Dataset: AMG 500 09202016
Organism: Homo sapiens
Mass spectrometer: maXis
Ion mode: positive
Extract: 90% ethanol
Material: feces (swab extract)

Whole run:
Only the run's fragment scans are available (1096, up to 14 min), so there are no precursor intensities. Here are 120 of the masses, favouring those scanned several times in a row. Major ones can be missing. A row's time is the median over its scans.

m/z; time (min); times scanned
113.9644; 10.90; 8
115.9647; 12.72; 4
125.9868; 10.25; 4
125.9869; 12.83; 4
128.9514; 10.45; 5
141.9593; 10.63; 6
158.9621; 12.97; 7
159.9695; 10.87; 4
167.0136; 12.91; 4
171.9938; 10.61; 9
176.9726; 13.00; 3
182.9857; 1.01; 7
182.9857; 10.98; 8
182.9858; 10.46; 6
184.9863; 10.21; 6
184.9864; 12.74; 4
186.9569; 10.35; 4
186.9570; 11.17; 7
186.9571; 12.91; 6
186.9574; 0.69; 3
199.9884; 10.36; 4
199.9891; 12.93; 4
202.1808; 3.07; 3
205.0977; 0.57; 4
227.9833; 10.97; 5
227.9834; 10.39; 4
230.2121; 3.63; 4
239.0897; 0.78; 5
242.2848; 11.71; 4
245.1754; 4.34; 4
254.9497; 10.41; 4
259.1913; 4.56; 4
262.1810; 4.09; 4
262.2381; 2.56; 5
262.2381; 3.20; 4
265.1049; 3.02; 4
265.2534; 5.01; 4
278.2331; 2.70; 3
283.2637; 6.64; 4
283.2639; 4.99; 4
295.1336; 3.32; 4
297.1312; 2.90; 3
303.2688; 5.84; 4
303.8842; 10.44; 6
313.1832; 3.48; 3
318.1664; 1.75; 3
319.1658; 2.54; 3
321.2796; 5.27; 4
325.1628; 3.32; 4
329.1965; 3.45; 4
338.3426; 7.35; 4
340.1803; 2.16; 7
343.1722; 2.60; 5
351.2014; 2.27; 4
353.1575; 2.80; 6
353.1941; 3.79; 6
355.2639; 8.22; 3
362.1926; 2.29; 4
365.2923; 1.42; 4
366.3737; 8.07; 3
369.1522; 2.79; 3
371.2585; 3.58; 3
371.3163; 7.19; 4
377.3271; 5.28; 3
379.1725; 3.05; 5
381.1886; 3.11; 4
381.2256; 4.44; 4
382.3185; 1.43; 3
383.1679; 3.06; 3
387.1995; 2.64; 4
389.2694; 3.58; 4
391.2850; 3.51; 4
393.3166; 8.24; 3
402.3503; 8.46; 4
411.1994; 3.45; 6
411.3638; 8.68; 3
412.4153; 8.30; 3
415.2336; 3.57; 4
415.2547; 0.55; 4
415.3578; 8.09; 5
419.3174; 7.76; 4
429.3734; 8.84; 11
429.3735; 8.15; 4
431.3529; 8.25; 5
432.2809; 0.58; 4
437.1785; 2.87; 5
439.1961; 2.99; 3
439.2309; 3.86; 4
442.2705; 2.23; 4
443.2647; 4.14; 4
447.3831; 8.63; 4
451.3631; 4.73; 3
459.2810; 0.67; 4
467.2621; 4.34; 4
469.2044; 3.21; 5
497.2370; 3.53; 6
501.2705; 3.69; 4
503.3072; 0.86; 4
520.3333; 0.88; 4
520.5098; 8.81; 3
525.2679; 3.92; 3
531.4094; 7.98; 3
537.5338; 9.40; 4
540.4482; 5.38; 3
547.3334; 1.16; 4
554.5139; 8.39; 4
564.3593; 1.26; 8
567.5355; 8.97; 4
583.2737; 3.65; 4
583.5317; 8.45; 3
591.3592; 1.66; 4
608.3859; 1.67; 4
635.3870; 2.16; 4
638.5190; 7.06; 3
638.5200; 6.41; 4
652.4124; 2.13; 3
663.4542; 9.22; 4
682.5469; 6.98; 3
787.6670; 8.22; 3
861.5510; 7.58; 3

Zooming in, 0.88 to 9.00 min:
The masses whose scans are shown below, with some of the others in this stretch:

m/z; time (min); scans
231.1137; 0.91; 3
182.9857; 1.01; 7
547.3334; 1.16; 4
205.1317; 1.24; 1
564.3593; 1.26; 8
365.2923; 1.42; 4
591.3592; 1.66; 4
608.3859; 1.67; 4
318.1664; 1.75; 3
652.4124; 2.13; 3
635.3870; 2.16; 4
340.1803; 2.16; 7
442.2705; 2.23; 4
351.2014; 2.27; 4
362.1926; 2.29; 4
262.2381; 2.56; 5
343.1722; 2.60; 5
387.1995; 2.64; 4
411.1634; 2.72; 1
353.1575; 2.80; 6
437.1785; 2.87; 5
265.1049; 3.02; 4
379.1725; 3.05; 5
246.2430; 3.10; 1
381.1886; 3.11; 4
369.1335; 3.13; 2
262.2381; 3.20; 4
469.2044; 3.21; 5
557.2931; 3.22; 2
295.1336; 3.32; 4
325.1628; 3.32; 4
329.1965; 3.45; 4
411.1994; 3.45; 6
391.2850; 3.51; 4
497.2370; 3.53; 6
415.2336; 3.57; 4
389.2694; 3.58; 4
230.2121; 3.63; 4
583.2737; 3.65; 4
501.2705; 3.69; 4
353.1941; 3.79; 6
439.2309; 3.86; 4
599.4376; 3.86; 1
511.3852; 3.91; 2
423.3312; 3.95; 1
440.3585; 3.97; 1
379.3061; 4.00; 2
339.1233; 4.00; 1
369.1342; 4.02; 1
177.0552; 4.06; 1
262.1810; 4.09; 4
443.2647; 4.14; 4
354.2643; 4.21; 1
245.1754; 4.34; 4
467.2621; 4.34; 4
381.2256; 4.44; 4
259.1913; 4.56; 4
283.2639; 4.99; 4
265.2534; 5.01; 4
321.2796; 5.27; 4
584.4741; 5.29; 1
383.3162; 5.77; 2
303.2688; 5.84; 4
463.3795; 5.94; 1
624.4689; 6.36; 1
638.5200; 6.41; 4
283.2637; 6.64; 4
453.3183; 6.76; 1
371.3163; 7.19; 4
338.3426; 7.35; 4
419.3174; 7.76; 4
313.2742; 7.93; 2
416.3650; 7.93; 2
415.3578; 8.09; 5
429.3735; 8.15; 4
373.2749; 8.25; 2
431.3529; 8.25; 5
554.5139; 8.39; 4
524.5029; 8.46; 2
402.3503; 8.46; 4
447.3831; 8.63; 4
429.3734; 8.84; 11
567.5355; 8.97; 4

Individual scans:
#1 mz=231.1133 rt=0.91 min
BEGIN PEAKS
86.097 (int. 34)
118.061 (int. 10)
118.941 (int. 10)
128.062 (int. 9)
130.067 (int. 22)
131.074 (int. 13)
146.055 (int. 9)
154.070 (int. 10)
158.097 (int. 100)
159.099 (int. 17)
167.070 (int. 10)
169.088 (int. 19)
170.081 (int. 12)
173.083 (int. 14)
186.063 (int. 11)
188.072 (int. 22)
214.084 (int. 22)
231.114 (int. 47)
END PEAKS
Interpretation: Composition C13H15N2O2+; not identified further.
Structure candidates for C13H14N2O2 [M+H]+, most likely first: Tetrahydroharman-3-carboxylic acid, CC1NC(C(=O)O)Cc2c1[nH]c1ccccc21, p=0.15; other, p=0.85
Peak assignments: m/z 231.114 C13H15N2O2+ (precursor); m/z 188.072 C11H10NO2+ loss of C2H5N; m/z 173.083 C11H11NO+•; m/z 158.097 C11H12N+ loss of C2H3NO2; m/z 131.074 C9H9N+•

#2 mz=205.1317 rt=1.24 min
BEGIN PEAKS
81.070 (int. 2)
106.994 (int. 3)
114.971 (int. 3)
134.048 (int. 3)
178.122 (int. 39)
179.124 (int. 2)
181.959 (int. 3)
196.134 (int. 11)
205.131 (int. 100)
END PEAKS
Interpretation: Composition C10H18N2NaO+; not identified further.
Peak assignments: m/z 205.131 C10H18N2NaO+ (precursor); m/z 178.122 C9H17NNaO+ loss of HCN; m/z 81.070 C6H9+ loss of C4H9N2NaO

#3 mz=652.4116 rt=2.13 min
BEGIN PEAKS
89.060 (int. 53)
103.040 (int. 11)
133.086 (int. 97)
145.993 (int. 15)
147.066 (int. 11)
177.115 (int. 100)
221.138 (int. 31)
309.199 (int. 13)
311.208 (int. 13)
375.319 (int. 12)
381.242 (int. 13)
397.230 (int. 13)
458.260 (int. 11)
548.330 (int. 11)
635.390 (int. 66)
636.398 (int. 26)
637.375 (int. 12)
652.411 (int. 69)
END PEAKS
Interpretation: Composition C28H62NO15+; not identified further.
Peak assignments: m/z 652.411 C28H62NO15+ (precursor); m/z 635.390 C28H59O15+ loss of NH3; m/z 548.330 C23H50NO13+ loss of C5H12O2; m/z 311.208 C14H31O7+; m/z 221.138 C10H21O5+; m/z 177.115 C11H15NO+•; m/z 147.066 C6H11O4+; m/z 133.086 C6H13O3+; m/z 103.040 C4H7O3+; m/z 89.060 C4H9O2+

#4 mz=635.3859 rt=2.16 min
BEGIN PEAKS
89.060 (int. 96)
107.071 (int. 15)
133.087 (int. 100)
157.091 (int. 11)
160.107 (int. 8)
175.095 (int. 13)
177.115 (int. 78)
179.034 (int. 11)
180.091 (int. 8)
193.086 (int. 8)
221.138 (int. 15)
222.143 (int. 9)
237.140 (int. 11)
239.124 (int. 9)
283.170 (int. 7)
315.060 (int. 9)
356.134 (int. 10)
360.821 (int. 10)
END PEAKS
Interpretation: [M+H]+ of C28H58O15, probably HO-PEG14-OH, OCCOCCOCCOCCOCCOCCOCCOCCOCCOCCOCCOCCOCCOCCO.
Structure candidates for C28H58O15 [M+H]+, most likely first: HO-PEG14-OH, OCCOCCOCCOCCOCCOCCOCCOCCOCCOCCOCCOCCOCCOCCO, p=0.85; other, p=0.15
Peak assignments: m/z 283.170 C19H23O2+; m/z 221.138 C10H21O5+ from *CCOCCOCCOCCOCCO; m/z 193.086 C11H13O3+; m/z 179.034 C9H7O4+; m/z 133.087 C6H13O3+ from *CCOCCOCCO; m/z 107.071 C4H11O3+ from *OCCOCCO; m/z 89.060 C4H9O2+ from *CCOCCO

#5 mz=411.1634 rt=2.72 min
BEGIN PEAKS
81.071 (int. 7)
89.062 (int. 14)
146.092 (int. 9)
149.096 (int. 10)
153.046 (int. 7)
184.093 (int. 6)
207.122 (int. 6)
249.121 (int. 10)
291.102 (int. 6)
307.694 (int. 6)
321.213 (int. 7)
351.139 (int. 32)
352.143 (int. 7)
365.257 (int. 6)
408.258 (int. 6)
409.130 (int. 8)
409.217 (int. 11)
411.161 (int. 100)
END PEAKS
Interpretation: Low-mass fragments fit 146.092 C5H12N3O2+, 81.071 C6H9+.

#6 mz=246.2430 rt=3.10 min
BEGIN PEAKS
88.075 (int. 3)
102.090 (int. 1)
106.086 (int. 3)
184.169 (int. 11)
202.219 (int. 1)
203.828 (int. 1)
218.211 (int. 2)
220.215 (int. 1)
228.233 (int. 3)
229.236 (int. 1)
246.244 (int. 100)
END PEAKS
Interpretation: Composition C14H32NO2+; not identified further.
Peak assignments: m/z 246.244 C14H32NO2+ (precursor); m/z 228.233 C14H30NO+ loss of H2O; m/z 218.211 C12H28NO2+ loss of C2H4; m/z 184.169 C11H22NO+

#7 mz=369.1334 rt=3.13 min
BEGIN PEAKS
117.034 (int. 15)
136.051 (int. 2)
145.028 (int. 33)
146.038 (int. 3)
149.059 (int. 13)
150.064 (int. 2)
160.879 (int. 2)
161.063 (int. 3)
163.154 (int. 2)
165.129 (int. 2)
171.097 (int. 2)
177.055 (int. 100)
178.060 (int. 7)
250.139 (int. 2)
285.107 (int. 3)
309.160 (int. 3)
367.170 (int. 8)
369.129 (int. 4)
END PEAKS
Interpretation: [M+H]+ of C21H20O6, probably curcumin, COc1cc(C=CC(=O)CC(=O)C=Cc2ccc(O)c(OC)c2)ccc1O. Class: Diarylheptanoids. A better scan would help confirm this.
Structure candidates for C21H20O6 [M+H]+, most likely first: curcumin, COc1cc(C=CC(=O)CC(=O)C=Cc2ccc(O)c(OC)c2)ccc1O, p=0.81; other, p=0.19
Peak assignments: m/z 177.055 C10H9O3+ feruloyl acylium; m/z 149.059 C9H9O2+ from *C=Cc1ccc(O)c(OC)c1; m/z 145.028 C9H5O2+; m/z 117.034 C8H5O+

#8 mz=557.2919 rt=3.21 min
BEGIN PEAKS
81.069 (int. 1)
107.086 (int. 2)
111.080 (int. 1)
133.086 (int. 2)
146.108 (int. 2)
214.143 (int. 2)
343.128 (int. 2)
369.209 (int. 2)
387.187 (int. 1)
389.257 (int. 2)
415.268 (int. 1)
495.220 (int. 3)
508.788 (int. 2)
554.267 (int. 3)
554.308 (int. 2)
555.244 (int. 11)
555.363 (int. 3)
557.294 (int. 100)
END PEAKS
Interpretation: Low-mass fragments fit 107.086 C8H11+, 81.069 C6H9+.

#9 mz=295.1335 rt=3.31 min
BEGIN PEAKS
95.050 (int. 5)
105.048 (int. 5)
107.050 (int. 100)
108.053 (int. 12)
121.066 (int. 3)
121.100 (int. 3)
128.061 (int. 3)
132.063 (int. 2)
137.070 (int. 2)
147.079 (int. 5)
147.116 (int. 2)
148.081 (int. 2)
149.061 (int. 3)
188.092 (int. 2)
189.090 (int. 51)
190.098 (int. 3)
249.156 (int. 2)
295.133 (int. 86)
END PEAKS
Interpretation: Composition C19H19O3+; not identified further. A better scan would help confirm this.
Peak assignments: m/z 295.133 C19H19O3+ (precursor); m/z 107.050 C7H7O+ loss of C12H12O2; m/z 95.050 C6H7O+

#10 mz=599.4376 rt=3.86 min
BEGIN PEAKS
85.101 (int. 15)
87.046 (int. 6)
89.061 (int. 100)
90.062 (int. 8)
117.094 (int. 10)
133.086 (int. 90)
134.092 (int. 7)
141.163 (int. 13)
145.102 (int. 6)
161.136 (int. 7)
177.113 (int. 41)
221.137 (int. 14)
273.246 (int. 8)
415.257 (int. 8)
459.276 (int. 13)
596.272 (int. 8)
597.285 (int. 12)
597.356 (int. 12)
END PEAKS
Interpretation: PPG (10), CC(O)COC(C)COC(C)COC(C)COC(C)COC(C)COC(C)COC(C)COC(C)COC(C)CO or a close isomer (C30H62O11, [M+H]+). A better scan would help confirm this.
Structure candidates for C30H62O11 [M+H]+, most likely first: PPG (10), CC(O)COC(C)COC(C)COC(C)COC(C)COC(C)COC(C)COC(C)COC(C)COC(C)CO, p=0.46; CC(O)COC(C)COC(C)COC(C)COC(C)COCC(C)OCC(C)OCC(C)OCC(C)OCC(C)O, p=0.08; other, p=0.46
Peak assignments: m/z 415.257 C18H39O10+ loss of C12H24O; m/z 177.113 C8H17O4+; m/z 145.102 C11H13+; m/z 133.086 C6H13O3+; m/z 89.061 C4H9O2+; m/z 85.101 C6H13+

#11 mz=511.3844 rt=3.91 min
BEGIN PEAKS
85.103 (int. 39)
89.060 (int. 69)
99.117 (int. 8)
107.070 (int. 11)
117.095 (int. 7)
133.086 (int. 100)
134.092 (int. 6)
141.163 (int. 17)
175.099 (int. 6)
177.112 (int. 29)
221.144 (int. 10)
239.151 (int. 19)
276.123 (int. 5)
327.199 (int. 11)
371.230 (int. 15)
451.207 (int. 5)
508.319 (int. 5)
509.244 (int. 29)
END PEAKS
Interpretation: Ion C26H55O9+, likely [M+H]+ of C26H54O9; structure open.
Peak assignments: m/z 371.230 C16H35O9+ loss of C10H20; m/z 239.151 C10H23O6+; m/z 177.112 C8H17O4+; m/z 141.163 C10H21+; m/z 133.086 C6H13O3+; m/z 107.070 C4H11O3+; m/z 99.117 C7H15+; m/z 89.060 C4H9O2+

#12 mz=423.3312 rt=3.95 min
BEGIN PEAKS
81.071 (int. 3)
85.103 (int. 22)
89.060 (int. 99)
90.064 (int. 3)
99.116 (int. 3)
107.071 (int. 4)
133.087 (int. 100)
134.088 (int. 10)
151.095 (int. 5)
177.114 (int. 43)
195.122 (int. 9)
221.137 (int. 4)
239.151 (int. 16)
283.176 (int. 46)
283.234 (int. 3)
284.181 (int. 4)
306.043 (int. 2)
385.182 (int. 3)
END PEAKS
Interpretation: [M+H]+ of C22H46O7; a weak lead is CCCCCCCCCCOCCOCCOCCOCCOCCOCCO or something close to it. Class: Organooxygen compounds.
Peak assignments: m/z 283.176 C12H27O7+ loss of C10H20; m/z 239.151 C10H23O6+ loss of C12H24O; m/z 195.122 C8H19O5+; m/z 177.114 C8H17O4+; m/z 133.087 C6H13O3+; m/z 107.071 C4H11O3+; m/z 89.060 C4H9O2+; m/z 85.103 C6H13+

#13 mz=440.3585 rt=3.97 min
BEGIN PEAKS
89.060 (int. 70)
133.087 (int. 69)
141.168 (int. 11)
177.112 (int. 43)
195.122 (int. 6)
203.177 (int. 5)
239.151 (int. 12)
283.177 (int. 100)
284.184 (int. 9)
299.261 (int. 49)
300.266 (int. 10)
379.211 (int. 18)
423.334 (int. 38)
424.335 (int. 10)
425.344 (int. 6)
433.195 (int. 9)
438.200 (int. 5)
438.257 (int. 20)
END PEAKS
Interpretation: Comes out with scan 12, and the two masses fit one molecule, C22H46O7, as [M+H]+ there and [M+NH4]+ here. That would make the ion C22H50NO7+.
Structure candidates for C22H46O7 [M+NH4]+, most likely first: CCCCCCCCCCOCCOCCOCCOCCOCCOCCO, p=0.20; CCCCCCCC(C)COCCOCCOCCOCCOCCOCCO, p=0.04; other, p=0.76
Peak assignments: m/z 423.334 C22H47O7+ loss of NH3; m/z 283.177 C12H27O7+ loss of C10H23N; m/z 239.151 C10H23O6+; m/z 195.122 C8H19O5+; m/z 177.112 C8H17O4+; m/z 133.087 C6H13O3+; m/z 89.060 C4H9O2+

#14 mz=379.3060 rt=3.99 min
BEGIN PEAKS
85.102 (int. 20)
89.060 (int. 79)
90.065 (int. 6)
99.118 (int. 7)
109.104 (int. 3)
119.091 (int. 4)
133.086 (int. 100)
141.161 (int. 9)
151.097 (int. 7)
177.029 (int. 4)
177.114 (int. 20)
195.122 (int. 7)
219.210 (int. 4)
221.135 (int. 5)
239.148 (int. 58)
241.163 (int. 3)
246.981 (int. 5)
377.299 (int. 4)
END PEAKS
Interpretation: Ion C20H43O6+, likely [M+H]+ of C20H42O6; structure open.
Structure candidates for C20H42O6 [M+H]+, most likely first: 2-[2-[2-[2-(2-decoxyethoxy)ethoxy]ethoxy]ethoxy]ethanol, CCCCCCCCCCOCCOCCOCCOCCOCCO, p=0.43; CCCCCCCCC(C)OCCOCCOCCOCCOCCO, p=0.17; CCCCCCC(C)CCOCCOCCOCCOCCOCCO, p=0.04; other, p=0.36
Peak assignments: m/z 239.148 C10H23O6+ loss of C10H20; m/z 195.122 C8H19O5+ loss of C12H24O; m/z 151.097 C6H15O4+; m/z 133.086 C6H13O3+; m/z 99.118 C7H15+; m/z 89.060 C4H9O2+; m/z 85.102 C6H13+

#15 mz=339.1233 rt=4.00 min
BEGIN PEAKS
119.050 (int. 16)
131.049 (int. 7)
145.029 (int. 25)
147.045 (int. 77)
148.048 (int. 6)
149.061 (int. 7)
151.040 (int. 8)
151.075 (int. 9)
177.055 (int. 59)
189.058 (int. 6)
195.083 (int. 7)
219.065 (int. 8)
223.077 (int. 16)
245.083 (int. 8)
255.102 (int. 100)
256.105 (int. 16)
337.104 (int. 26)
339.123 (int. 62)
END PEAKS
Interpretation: [M+H]+, C20H18O5, Oc1ccc(C=CC(=O)CC(=O)C=Cc2ccc(O)cc2)cc1OC, Demethoxycurcumin [level 2].
Peak assignments: m/z 339.123 C20H19O5+ (precursor); m/z 255.102 C16H15O3+ loss of C4H4O2; m/z 245.083 C14H13O4+ from *C=CC(=O)CC(=O)C=Cc1ccc(O)c(OC)c1; m/z 223.077 C15H11O2+ loss of C5H8O3; m/z 219.065 C12H11O4+ from *C(=O)CC(=O)C=Cc1ccc(O)c(OC)c1; m/z 177.055 C10H9O3+ feruloyl acylium; m/z 151.075 C9H11O2+ loss of C11H8O3; m/z 151.040 C8H7O3+ loss of C12H12O2; m/z 147.045 C9H7O2+ coumaroyl acylium; m/z 145.029 C9H5O2+ loss of C11H14O3; m/z 131.049 C9H7O+; m/z 119.050 C8H7O+ from *C=Cc1ccc(O)cc1

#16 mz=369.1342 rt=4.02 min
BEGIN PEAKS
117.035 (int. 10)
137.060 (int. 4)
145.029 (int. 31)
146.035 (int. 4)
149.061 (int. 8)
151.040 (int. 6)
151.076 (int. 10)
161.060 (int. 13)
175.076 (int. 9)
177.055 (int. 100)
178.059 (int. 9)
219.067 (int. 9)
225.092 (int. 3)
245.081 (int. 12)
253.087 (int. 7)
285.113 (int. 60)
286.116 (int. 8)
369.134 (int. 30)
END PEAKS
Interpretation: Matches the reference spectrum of curcumin. Formula C21H20O6, ion [M+H]+, structure COc1cc(C=CC(=O)CC(=O)C=Cc2ccc(O)c(OC)c2)ccc1O. Ambiguous: COc1ccc(C=CC(=O)CC(=O)C=Cc2cccc(O)c2OC)cc1O fits too.
Peak assignments: m/z 369.134 C21H21O6+ (precursor); m/z 285.113 C17H17O4+ loss of C4H4O2; m/z 253.087 C16H13O3+ loss of C5H8O3; m/z 245.081 C14H13O4+ loss of C7H8O2; m/z 225.092 C15H13O2+ loss of C6H8O4; m/z 219.067 C12H11O4+ loss of C9H10O2; m/z 177.055 C10H9O3+ loss of C11H12O3; m/z 175.076 C11H11O2+ loss of C10H10O4; m/z 161.060 C10H9O2+; m/z 151.076 C9H11O2+; m/z 151.040 C8H7O3+; m/z 149.061 C9H9O2+; m/z 145.029 C9H5O2+; m/z 137.060 C8H9O2+; m/z 117.035 C8H5O+

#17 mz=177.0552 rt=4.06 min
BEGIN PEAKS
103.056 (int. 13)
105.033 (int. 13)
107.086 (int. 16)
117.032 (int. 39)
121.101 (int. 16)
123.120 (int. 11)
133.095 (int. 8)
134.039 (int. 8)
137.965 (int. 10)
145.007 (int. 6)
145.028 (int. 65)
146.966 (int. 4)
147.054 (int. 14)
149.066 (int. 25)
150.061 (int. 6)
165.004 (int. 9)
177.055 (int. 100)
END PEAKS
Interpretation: Ion C10H9O3+, likely [M+H]+ of C10H8O3; structure open.

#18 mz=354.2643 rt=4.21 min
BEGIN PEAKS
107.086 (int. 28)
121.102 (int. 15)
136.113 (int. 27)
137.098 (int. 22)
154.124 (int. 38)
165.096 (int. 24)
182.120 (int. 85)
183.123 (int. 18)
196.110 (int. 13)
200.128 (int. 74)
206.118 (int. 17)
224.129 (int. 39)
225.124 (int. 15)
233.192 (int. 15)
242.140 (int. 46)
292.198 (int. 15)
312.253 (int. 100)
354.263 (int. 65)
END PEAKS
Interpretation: Composition C20H36NO4+; not identified further.
Peak assignments: m/z 354.263 C20H36NO4+ (precursor); m/z 312.253 C18H34NO3+ loss of C2H2O; m/z 242.140 C12H20NO4+ loss of C8H16; m/z 233.192 C16H25O+ loss of C4H11NO3; m/z 224.129 C12H18NO3+ loss of C8H18O; m/z 200.128 C10H18NO3+ loss of C10H18O; m/z 196.110 C11H16O3+•; m/z 154.124 C9H16NO+; m/z 136.113 C9H14N+; m/z 121.102 C9H13+; m/z 107.086 C8H11+

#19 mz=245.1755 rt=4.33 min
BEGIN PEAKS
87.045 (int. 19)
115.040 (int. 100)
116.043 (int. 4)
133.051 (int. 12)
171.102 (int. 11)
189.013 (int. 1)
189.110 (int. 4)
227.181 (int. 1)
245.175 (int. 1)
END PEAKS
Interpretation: Ion C13H25O4+, likely [M+H]+ of C13H24O4; structure open.
Structure candidates for C13H24O4 [M+H]+, most likely first: dibutyl pentanedioate, CCCCOC(=O)CCCC(=O)OCCCC, p=0.11; bis(2-methylpropyl) pentanedioate, CC(C)COC(=O)CCCC(=O)OCC(C)C, p=0.09; dibutyl 2-methylbutanedioate, CCCCOC(=O)CC(C)C(=O)OCCCC, p=0.06; other, p=0.74
Peak assignments: m/z 245.175 C13H25O4+ (precursor); m/z 171.102 C9H15O3+ loss of C4H10O; m/z 133.051 C5H9O4+ loss of C8H16; m/z 115.040 C5H7O3+ loss of C8H18O; m/z 87.045 C4H7O2+ loss of C9H18O2

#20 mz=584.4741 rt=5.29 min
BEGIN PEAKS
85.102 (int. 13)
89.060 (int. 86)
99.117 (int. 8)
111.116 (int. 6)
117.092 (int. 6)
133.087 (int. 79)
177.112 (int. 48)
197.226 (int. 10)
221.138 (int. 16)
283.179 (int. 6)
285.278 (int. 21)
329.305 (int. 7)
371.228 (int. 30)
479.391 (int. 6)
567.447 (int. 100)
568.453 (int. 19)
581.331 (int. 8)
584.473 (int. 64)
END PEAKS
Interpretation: Ion C30H66NO9+, likely [M+NH4]+ of C30H62O9; structure open. Class: Organooxygen compounds.
Structure candidates for C30H62O9 [M+NH4]+, most likely first: CCCCCCCCCCCCCCOCCOCCOCCOCCOCCOCCOCCOCCO, p=0.51; other, p=0.49
Peak assignments: m/z 584.473 C30H66NO9+ (precursor); m/z 567.447 C30H63O9+ loss of NH3; m/z 371.228 C16H35O9+; m/z 285.278 C18H37O2+; m/z 221.138 C10H21O5+; m/z 177.112 C8H17O4+; m/z 133.087 C6H13O3+; m/z 117.092 C6H13O2+; m/z 99.117 C7H15+; m/z 89.060 C4H9O2+; m/z 85.102 C6H13+

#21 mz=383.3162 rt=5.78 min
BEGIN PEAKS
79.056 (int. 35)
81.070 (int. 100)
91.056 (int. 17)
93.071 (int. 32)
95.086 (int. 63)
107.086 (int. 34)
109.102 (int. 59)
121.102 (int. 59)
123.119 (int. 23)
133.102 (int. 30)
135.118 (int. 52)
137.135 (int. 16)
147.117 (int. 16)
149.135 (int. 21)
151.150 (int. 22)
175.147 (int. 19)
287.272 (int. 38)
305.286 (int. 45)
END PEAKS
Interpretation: Level 3: related to the [M+H]+ ion of Avocadene 2-acetate, C=CCCCCCCCCCCCC(O)CC(CO)OC(C)=O, with +C4H6 (+54.0470 Da). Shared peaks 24, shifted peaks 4. Formula C23H42O4, [M+H]+. The link is tentative.
Peak assignments: m/z 305.286 C21H37O+ loss of C2H6O3; m/z 287.272 C21H35+; m/z 151.150 C11H19+; m/z 147.117 C11H15+; m/z 135.118 C10H15+; m/z 133.102 C10H13+; m/z 121.102 C9H13+; m/z 109.102 C8H13+; m/z 107.086 C8H11+; m/z 95.086 C7H11+; m/z 93.071 C7H9+; m/z 81.070 C6H9+

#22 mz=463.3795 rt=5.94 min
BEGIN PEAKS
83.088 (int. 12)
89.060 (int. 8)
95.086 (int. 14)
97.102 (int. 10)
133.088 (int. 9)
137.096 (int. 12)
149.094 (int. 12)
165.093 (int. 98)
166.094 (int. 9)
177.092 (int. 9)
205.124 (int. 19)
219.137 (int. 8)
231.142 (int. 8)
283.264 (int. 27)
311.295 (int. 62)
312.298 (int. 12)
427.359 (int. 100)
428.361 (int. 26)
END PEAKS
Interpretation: Ion C29H51O4+, likely [M+H]+ of C29H50O4; structure open. Class: Prenol lipids.
Structure candidates for C29H50O4 [M+H]+, most likely first: Cc1c(C)c2c(c(C)c1O)CCC(C)(CCCC(C)CCCC(C)(O)CCCC(C)(C)O)O2, p=0.11; Cc1c(C)c2c(c(C)c1O)CC(OO)C(C)(CCCC(C)CCCC(C)CCCC(C)C)O2, p=0.03; other, p=0.86
Peak assignments: m/z 427.359 C29H47O2+ loss of 2 H2O; m/z 311.295 C20H39O2+ loss of C9H12O2; m/z 283.264 C18H35O2+ loss of C11H16O2; m/z 205.124 C13H17O2+; m/z 177.092 C11H13O2+; m/z 165.093 C10H13O2+; m/z 137.096 C9H13O+; m/z 97.102 C7H13+; m/z 95.086 C7H11+

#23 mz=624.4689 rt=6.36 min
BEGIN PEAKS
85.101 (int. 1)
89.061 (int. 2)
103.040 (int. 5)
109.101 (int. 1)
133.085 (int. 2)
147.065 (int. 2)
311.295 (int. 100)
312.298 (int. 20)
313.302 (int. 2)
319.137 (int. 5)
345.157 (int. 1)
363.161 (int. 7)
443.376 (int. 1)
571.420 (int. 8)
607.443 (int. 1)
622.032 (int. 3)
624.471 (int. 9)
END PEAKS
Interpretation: Ion C32H66NO10+, likely [M+NH4]+ of C32H62O10; structure open. Class: Carboxylic acids and derivatives.
Peak assignments: m/z 624.471 C32H66NO10+ (precursor); m/z 571.420 C32H59O8+ loss of 2 H2O + NH3; m/z 311.295 C20H39O2+; m/z 103.040 C4H7O3+

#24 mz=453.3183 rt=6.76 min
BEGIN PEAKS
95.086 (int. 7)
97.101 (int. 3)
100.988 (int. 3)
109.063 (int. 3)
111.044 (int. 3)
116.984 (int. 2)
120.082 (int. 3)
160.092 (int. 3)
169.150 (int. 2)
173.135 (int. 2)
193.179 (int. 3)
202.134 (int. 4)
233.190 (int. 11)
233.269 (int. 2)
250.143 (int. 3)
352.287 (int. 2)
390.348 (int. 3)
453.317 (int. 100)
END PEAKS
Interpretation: Low-mass fragments fit 120.082 C8H10N+, 97.101 C7H13+, 95.086 C7H11+.

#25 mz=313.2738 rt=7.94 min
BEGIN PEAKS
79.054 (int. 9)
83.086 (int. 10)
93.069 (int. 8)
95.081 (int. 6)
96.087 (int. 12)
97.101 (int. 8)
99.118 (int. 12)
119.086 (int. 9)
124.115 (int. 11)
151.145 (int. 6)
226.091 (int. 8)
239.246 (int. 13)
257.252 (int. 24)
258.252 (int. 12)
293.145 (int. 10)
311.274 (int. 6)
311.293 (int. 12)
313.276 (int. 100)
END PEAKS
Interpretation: Best ion formula, uncertain: C19H37O3+. This spectrum alone may not be enough to confirm it.

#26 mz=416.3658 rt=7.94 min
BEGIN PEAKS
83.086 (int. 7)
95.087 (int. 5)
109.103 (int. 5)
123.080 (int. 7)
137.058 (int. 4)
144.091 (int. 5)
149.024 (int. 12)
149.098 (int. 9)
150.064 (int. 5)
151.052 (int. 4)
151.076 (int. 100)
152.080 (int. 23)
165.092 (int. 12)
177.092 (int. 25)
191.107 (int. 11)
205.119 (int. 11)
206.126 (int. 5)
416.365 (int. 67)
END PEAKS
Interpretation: Low-mass fragments fit 95.087 C7H11+, 83.086 C6H11+.

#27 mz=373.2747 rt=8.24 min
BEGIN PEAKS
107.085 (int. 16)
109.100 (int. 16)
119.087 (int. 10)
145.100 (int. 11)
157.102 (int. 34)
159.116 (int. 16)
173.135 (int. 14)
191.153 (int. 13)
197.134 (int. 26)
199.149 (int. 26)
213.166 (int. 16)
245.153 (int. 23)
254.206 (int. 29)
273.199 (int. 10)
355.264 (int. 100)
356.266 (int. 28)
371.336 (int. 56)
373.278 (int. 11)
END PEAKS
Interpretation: Best ion formula, uncertain: C24H37O3+. A better scan would help confirm this.

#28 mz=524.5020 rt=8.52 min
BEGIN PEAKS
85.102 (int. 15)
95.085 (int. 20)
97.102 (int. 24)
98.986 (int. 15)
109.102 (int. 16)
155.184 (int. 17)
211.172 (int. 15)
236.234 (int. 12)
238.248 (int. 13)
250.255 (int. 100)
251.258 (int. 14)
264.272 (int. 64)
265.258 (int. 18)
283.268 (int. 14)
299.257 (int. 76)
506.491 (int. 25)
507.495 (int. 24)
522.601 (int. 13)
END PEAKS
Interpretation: Tentatively the lipid Cer 33:1;O2 (C33H65NO3, [M+H]+).

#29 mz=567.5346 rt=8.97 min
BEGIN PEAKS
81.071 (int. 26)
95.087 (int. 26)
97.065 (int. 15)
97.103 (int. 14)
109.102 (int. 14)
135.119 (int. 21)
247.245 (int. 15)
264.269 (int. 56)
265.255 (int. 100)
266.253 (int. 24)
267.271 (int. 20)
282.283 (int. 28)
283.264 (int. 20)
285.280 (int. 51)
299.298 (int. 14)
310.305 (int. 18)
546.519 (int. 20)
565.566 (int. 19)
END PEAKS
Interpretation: Composition C36H71O4+; not identified further. A better scan would help confirm this. Much of the strong signal is not assigned to this ion.

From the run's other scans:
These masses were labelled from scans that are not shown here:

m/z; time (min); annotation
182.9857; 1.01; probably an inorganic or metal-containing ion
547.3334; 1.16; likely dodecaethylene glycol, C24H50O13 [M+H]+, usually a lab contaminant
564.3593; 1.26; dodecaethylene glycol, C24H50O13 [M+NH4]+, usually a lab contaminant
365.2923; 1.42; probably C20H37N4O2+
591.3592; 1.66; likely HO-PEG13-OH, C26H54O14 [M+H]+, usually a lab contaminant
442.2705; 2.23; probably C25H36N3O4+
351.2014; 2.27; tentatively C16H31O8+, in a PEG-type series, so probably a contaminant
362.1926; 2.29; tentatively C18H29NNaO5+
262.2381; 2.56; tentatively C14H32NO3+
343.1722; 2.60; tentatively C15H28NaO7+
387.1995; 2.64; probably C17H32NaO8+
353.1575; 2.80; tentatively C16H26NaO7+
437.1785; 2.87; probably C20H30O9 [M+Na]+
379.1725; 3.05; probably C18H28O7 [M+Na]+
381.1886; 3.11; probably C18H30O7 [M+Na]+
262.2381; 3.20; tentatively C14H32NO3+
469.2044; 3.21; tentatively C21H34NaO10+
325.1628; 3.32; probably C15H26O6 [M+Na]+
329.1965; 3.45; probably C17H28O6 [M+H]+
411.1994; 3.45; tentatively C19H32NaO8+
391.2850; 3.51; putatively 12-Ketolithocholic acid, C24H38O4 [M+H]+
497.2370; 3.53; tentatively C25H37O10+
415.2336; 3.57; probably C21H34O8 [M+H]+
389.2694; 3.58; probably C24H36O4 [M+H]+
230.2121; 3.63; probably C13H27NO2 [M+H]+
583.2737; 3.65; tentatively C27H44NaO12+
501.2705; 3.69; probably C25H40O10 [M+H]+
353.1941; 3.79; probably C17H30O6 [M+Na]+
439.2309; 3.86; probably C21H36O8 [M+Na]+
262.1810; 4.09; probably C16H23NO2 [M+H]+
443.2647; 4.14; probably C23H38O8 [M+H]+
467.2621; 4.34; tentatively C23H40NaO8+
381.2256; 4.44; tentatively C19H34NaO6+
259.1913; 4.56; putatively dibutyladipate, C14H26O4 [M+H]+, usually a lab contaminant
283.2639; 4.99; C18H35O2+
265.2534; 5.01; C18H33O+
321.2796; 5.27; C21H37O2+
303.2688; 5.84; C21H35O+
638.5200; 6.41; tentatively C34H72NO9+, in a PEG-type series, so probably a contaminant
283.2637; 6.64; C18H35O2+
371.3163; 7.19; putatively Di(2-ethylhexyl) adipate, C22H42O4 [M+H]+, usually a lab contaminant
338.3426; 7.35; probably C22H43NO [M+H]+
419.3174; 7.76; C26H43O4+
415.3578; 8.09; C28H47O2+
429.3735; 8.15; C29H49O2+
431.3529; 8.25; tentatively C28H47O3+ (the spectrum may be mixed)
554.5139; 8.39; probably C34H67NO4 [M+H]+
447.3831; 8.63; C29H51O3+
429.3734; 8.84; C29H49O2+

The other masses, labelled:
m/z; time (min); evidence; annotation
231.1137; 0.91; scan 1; C13H15N2O2+
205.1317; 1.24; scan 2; C10H18N2NaO+
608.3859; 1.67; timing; probably [M+NH4]+ of the molecule that gives 591.3592 (likely HO-PEG13-OH), usually a lab contaminant
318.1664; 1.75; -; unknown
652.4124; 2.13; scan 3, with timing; probably [M+NH4]+ of the molecule that gives 635.3870 (likely HO-PEG14-OH), usually a lab contaminant
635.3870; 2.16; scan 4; likely HO-PEG14-OH, C28H58O15 [M+H]+, usually a lab contaminant
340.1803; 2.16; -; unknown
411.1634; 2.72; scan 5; unknown
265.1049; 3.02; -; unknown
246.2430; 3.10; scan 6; C14H32NO2+
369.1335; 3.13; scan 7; likely curcumin, C21H20O6 [M+H]+
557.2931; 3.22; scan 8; unknown
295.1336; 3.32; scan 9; probably C19H19O3+
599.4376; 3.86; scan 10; likely PPG (10) or an isomer, C30H62O11 [M+H]+, usually a lab contaminant
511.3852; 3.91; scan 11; probably C26H54O9 [M+H]+, in a PEG-type series, so probably a contaminant
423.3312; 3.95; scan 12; tentatively CCCCCCCCCCOCCOCCOCCOCCOCCOCCO or an isomer, C22H46O7 [M+H]+, usually a lab contaminant
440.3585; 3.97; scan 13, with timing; probably [M+NH4]+ of the molecule that gives 423.3312 (tentatively CCCCCCCCCCOCCOCCOCCOCCOCCOCCO or an isomer), usually a lab contaminant
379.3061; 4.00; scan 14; probably C20H42O6 [M+H]+, in a PEG-type series, so probably a contaminant
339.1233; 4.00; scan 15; putatively Demethoxycurcumin, C20H18O5 [M+H]+
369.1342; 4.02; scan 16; putatively curcumin or an isomer, C21H20O6 [M+H]+
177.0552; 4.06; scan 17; probably C10H8O3 [M+H]+
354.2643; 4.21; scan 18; C20H36NO4+
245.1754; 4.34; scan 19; probably C13H24O4 [M+H]+
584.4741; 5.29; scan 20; probably C30H62O9 [M+NH4]+
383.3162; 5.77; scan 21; probably C23H42O4 [M+H]+
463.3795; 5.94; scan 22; probably C29H50O4 [M+H]+
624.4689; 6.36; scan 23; probably C32H62O10 [M+NH4]+
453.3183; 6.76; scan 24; unknown
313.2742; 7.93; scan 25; tentatively C19H37O3+
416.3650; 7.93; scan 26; unknown
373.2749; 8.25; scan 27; tentatively C24H37O3+
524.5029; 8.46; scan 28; tentatively Cer 33:1;O2, C33H65NO3 [M+H]+
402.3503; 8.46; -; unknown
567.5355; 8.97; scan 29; probably C36H71O4+ (the spectrum may be mixed)

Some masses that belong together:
- At 1.66 min, 2 masses probably come from one molecule, likely HO-PEG13-OH (C26H54O14), usually a lab contaminant: 591.3592 [M+H]+ and 608.3859 [M+NH4]+.
- At 2.16 min, 2 masses probably come from one molecule, likely HO-PEG14-OH (C28H58O15), usually a lab contaminant: 635.3870 [M+H]+ and 652.4124 [M+NH4]+.
- At 3.95 min, 2 masses probably come from one molecule, tentatively CCCCCCCCCCOCCOCCOCCOCCOCCOCCO or an isomer (C22H46O7), usually a lab contaminant: 423.3312 [M+H]+ and 440.3585 [M+NH4]+.